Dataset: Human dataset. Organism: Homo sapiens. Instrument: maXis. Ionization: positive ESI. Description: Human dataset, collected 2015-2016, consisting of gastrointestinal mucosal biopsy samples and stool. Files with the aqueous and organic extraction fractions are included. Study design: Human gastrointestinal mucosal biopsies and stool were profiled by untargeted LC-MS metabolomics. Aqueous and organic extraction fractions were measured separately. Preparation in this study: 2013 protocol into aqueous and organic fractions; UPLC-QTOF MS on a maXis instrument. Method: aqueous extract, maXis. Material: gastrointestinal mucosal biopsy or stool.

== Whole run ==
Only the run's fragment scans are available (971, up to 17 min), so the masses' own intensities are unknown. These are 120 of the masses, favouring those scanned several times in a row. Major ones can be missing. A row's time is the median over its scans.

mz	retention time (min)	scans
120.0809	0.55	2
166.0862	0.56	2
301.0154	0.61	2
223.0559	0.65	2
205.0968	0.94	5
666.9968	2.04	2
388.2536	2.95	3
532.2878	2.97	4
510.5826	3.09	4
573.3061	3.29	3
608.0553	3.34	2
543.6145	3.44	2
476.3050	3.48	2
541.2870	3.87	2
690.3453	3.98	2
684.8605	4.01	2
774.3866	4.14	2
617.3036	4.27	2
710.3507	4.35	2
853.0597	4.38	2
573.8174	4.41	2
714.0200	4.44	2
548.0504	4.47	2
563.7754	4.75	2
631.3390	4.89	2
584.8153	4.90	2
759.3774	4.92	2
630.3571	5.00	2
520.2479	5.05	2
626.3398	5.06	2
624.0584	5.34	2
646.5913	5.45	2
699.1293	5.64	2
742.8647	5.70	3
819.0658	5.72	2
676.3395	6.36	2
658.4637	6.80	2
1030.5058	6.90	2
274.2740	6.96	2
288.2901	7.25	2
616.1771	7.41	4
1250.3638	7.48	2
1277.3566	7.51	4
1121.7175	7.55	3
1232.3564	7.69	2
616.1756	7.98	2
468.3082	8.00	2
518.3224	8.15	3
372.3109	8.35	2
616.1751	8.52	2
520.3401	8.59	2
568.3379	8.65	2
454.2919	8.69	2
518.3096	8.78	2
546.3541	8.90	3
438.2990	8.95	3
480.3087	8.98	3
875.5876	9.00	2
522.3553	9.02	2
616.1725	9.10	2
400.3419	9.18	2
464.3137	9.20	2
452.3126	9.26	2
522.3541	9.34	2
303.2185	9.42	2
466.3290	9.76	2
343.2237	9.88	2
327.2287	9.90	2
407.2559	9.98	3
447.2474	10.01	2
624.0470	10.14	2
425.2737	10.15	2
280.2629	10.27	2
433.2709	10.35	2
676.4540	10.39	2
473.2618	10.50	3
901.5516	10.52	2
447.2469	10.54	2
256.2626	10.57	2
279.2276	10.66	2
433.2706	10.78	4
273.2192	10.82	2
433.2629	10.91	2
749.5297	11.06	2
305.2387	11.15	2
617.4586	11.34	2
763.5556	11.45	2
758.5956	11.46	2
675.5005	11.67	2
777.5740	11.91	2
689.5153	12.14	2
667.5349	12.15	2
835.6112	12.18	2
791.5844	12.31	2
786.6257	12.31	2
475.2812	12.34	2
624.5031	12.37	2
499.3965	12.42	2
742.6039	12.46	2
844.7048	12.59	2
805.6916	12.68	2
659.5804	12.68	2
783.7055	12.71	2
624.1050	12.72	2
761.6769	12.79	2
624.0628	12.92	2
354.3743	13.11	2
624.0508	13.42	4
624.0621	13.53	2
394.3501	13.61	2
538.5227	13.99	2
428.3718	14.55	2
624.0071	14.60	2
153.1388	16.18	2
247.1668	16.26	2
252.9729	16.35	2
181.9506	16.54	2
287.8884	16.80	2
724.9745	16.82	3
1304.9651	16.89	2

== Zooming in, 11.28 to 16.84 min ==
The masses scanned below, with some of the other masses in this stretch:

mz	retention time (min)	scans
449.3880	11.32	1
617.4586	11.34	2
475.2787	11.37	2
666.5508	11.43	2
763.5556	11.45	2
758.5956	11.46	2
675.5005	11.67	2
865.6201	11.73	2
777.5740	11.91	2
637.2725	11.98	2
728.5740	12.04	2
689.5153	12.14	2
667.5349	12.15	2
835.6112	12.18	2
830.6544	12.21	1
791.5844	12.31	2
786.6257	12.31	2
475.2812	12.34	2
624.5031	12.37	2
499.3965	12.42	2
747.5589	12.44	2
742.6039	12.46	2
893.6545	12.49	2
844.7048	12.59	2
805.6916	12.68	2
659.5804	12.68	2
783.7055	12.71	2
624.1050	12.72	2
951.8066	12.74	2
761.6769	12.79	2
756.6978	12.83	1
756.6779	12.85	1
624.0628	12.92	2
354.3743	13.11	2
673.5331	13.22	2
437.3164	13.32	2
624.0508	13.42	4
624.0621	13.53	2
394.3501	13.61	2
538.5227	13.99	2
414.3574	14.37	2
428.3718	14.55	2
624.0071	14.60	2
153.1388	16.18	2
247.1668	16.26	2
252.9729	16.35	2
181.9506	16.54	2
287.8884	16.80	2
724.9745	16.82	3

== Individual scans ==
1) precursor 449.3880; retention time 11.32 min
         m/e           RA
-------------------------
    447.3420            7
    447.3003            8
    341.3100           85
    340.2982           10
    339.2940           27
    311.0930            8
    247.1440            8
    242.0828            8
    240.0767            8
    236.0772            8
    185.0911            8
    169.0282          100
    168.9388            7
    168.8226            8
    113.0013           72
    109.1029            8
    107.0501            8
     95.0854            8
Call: Small ions: 107.0501 C7H7O+, 95.0854 C7H11+.

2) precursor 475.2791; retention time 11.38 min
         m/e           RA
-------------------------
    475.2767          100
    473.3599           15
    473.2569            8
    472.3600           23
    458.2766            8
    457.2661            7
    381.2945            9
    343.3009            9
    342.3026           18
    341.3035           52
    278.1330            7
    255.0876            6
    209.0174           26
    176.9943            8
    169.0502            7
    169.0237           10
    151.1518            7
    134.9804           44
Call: C22H45NaO7P+; most likely C22H45O7P as [M+Na]+. No structure assigned. Confidence 0.79.
Structure candidates for C22H45O7P [M+Na]+, most likely first: CCCCCCCCCCCCCCCCCC(=O)OCC(O)COP(=O)(O)OC: 0.44 | (2-methoxy-3-phosphonooxypropyl) octadecanoate, CCCCCCCCCCCCCCCCCC(=O)OCC(COP(=O)(O)O)OC: 0.04 | (2-ethoxy-2-phosphonooxyethyl) octadecanoate, CCCCCCCCCCCCCCCCCC(=O)OCC(OCC)OP(=O)(O)O: 0.04 | not listed: 0.48
Peak assignments: m/z 134.9804 CH5NaO4P+ | m/z 169.0502 C8H9O4+ | m/z 209.0174 C4H11NaO6P+ | m/z 341.3035 C21H41O3+ | m/z 381.2945 C21H42NaO4+ loss of CH3O3P | m/z 457.2661 C22H43NaO6P+ loss of H2O | m/z 475.2767 precursor

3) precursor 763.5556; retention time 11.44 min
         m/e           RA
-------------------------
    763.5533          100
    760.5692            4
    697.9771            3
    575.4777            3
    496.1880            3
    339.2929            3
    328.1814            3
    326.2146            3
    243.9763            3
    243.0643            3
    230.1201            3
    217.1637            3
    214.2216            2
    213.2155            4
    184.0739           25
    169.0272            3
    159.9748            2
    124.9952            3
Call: Tentative composition C40H80N2O9P+. Confidence 0.53.
Peak assignments: m/z 243.0643 C14H11O4+ | m/z 575.4777 C33H68O5P+ | m/z 763.5533 precursor

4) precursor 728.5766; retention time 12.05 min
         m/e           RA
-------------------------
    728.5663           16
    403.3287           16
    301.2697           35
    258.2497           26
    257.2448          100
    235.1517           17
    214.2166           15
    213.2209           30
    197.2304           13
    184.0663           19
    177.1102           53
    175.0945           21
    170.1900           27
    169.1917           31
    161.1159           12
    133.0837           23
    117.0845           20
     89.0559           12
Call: Small ions: 170.1900 C11H24N+.

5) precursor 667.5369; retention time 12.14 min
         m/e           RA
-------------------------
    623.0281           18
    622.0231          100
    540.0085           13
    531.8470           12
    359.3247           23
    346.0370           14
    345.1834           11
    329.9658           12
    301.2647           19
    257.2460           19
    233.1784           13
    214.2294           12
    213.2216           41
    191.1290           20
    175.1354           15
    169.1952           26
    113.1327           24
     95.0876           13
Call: Small ions: 169.1952 C12H25+, 113.1327 C8H17+.

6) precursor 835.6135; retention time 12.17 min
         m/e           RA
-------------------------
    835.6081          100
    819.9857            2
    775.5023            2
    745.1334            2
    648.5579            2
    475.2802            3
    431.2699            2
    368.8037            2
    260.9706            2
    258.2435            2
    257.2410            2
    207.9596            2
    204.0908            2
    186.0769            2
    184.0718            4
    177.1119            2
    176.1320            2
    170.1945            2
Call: Tentative composition C44H88N2O10P+. Another ion of the same compound would help confirm this.

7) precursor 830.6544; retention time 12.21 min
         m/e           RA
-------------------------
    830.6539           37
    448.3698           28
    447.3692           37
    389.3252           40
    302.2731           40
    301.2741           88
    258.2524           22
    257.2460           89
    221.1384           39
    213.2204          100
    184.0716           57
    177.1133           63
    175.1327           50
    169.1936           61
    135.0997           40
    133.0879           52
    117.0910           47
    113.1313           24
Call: Small ions: 169.1936 C12H25+, 113.1313 C8H17+.

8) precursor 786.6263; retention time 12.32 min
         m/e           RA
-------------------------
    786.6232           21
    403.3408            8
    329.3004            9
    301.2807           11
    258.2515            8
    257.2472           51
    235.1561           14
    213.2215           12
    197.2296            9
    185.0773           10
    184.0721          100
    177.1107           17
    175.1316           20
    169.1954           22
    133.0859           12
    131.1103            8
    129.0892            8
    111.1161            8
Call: Small ions: 169.1954 C12H25+, 111.1161 C8H15+.

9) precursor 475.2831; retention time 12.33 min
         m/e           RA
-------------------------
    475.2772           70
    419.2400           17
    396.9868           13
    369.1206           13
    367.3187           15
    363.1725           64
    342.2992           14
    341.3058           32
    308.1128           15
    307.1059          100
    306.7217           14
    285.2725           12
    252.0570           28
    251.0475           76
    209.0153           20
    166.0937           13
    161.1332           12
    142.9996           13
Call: Small ions: 161.1332 C12H17+. Formula candidates: C23H43N2O6S+ 0.09.

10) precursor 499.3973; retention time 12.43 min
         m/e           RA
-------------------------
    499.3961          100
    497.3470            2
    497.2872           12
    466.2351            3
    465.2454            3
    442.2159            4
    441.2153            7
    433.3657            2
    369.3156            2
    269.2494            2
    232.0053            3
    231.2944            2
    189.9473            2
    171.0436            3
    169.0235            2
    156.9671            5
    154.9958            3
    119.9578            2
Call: No confident match or formula.

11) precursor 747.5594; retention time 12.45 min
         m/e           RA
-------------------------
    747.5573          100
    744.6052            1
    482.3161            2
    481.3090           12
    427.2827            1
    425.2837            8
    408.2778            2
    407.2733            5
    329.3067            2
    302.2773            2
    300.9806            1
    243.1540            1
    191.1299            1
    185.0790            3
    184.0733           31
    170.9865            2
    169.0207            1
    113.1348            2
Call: Tentative composition C40H80N2O8P+.
Peak assignments: m/z 184.0733 C5H15NO4P+ | m/z 747.5573 precursor

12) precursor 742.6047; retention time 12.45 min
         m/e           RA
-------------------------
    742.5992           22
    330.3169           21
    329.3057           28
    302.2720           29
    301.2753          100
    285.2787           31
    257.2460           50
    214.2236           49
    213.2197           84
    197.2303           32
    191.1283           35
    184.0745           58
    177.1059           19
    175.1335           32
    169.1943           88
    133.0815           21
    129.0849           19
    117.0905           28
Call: Small ions: 169.1943 C12H25+.

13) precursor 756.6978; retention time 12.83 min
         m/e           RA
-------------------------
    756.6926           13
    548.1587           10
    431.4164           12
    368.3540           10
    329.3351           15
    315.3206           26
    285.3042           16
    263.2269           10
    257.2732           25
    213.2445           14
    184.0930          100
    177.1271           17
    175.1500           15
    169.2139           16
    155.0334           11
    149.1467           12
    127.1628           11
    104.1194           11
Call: Unassigned.

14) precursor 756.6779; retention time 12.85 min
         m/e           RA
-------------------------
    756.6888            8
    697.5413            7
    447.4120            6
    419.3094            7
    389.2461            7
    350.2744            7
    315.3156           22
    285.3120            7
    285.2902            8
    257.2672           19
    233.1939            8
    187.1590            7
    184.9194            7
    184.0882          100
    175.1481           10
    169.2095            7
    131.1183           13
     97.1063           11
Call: Small ions: 131.1183 C6H15N2O+.

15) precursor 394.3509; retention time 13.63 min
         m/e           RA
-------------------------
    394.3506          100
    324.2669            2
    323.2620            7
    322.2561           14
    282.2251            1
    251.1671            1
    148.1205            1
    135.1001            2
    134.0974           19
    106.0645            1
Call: Tentative composition C21H48NO5+. The call may need more than this one scan. Confidence 0.62.
Peak assignments: m/z 322.2561 C16H36NO5+ loss of C5H12 | m/z 394.3506 precursor

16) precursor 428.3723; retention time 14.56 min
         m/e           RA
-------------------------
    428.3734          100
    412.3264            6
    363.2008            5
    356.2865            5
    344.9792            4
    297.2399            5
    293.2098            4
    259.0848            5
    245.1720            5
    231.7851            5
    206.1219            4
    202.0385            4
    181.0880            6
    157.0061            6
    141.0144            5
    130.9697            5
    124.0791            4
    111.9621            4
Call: Tentative composition C25H50NO4+.

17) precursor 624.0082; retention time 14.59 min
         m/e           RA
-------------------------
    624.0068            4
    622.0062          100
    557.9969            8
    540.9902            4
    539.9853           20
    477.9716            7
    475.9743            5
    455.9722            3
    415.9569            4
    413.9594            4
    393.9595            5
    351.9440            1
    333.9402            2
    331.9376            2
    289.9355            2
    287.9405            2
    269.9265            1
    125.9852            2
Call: Likely inorganic or metal-containing ion. Confidence 0.80.

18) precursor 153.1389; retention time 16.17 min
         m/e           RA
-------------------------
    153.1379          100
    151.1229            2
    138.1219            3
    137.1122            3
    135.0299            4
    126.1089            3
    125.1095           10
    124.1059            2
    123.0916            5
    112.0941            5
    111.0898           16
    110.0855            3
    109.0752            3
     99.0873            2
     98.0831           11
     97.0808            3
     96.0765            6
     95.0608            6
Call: Composition C9H17N2+; not identified further.

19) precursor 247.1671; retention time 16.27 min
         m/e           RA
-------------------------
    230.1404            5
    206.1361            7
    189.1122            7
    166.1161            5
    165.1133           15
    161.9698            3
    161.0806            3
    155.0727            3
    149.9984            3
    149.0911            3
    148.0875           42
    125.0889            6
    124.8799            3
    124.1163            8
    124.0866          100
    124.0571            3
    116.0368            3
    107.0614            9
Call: Tentative composition C12H19N6+. Confidence 0.74.
Peak assignments: m/z 107.0614 C6H7N2+ | m/z 124.0866 C6H10N3+ | m/z 148.0875 C8H10N3+ loss of C4H9N3 | m/z 165.1133 C8H13N4+ loss of C4H6N2 | m/z 189.1122 C10H13N4+ loss of C2H6N2 | m/z 230.1404 C12H16N5+ loss of NH3

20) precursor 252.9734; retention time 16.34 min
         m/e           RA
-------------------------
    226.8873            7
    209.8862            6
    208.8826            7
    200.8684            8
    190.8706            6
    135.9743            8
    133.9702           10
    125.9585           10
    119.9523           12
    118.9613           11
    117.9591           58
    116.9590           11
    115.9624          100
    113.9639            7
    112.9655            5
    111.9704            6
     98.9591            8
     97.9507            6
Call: Likely inorganic or metal-containing ion. Confidence 0.80.

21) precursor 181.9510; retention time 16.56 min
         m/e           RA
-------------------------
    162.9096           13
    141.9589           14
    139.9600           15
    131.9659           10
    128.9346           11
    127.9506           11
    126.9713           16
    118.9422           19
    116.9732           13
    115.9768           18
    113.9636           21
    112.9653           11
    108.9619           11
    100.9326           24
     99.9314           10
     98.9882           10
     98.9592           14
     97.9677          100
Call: Likely inorganic or metal-containing ion. A better scan would help confirm this. Confidence 0.78.

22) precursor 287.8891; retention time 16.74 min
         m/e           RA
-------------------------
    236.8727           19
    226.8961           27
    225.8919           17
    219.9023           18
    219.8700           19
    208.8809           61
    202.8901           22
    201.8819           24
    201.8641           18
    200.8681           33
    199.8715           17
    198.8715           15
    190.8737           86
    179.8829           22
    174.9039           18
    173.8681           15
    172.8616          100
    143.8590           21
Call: Likely inorganic or metal-containing ion. A better scan would help confirm this. Confidence 0.67.

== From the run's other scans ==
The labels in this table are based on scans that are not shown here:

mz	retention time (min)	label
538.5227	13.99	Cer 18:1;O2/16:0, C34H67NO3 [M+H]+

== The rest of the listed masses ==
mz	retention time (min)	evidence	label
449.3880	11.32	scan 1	unknown
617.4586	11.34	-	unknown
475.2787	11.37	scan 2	probably C22H45O7P [M+Na]+
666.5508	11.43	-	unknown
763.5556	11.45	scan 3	tentatively C40H80N2O9P+
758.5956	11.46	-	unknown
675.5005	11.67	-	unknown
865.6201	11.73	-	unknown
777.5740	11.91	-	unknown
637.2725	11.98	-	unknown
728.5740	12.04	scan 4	unknown
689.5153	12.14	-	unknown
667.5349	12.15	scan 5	unknown
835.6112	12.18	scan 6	tentatively C44H88N2O10P+
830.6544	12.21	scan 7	unknown
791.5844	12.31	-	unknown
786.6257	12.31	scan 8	unknown
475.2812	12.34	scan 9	unknown
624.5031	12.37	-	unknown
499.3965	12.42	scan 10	unknown
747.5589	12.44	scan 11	tentatively C40H80N2O8P+
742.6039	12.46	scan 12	unknown
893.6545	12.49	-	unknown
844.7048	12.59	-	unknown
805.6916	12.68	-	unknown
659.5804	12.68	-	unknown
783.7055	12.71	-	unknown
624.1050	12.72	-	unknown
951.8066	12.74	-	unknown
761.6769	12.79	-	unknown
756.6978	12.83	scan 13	unknown
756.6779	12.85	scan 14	unknown
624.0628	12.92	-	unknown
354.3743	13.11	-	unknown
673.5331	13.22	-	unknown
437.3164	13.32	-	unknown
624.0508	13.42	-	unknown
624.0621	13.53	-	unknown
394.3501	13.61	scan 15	tentatively C21H48NO5+
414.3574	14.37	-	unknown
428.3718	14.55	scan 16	tentatively C25H50NO4+
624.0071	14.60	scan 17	probably an inorganic or metal-containing ion
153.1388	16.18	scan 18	probably C9H17N2+
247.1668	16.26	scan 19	tentatively C12H19N6+
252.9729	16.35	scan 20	probably an inorganic or metal-containing ion
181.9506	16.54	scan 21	probably an inorganic or metal-containing ion
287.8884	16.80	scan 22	probably an inorganic or metal-containing ion
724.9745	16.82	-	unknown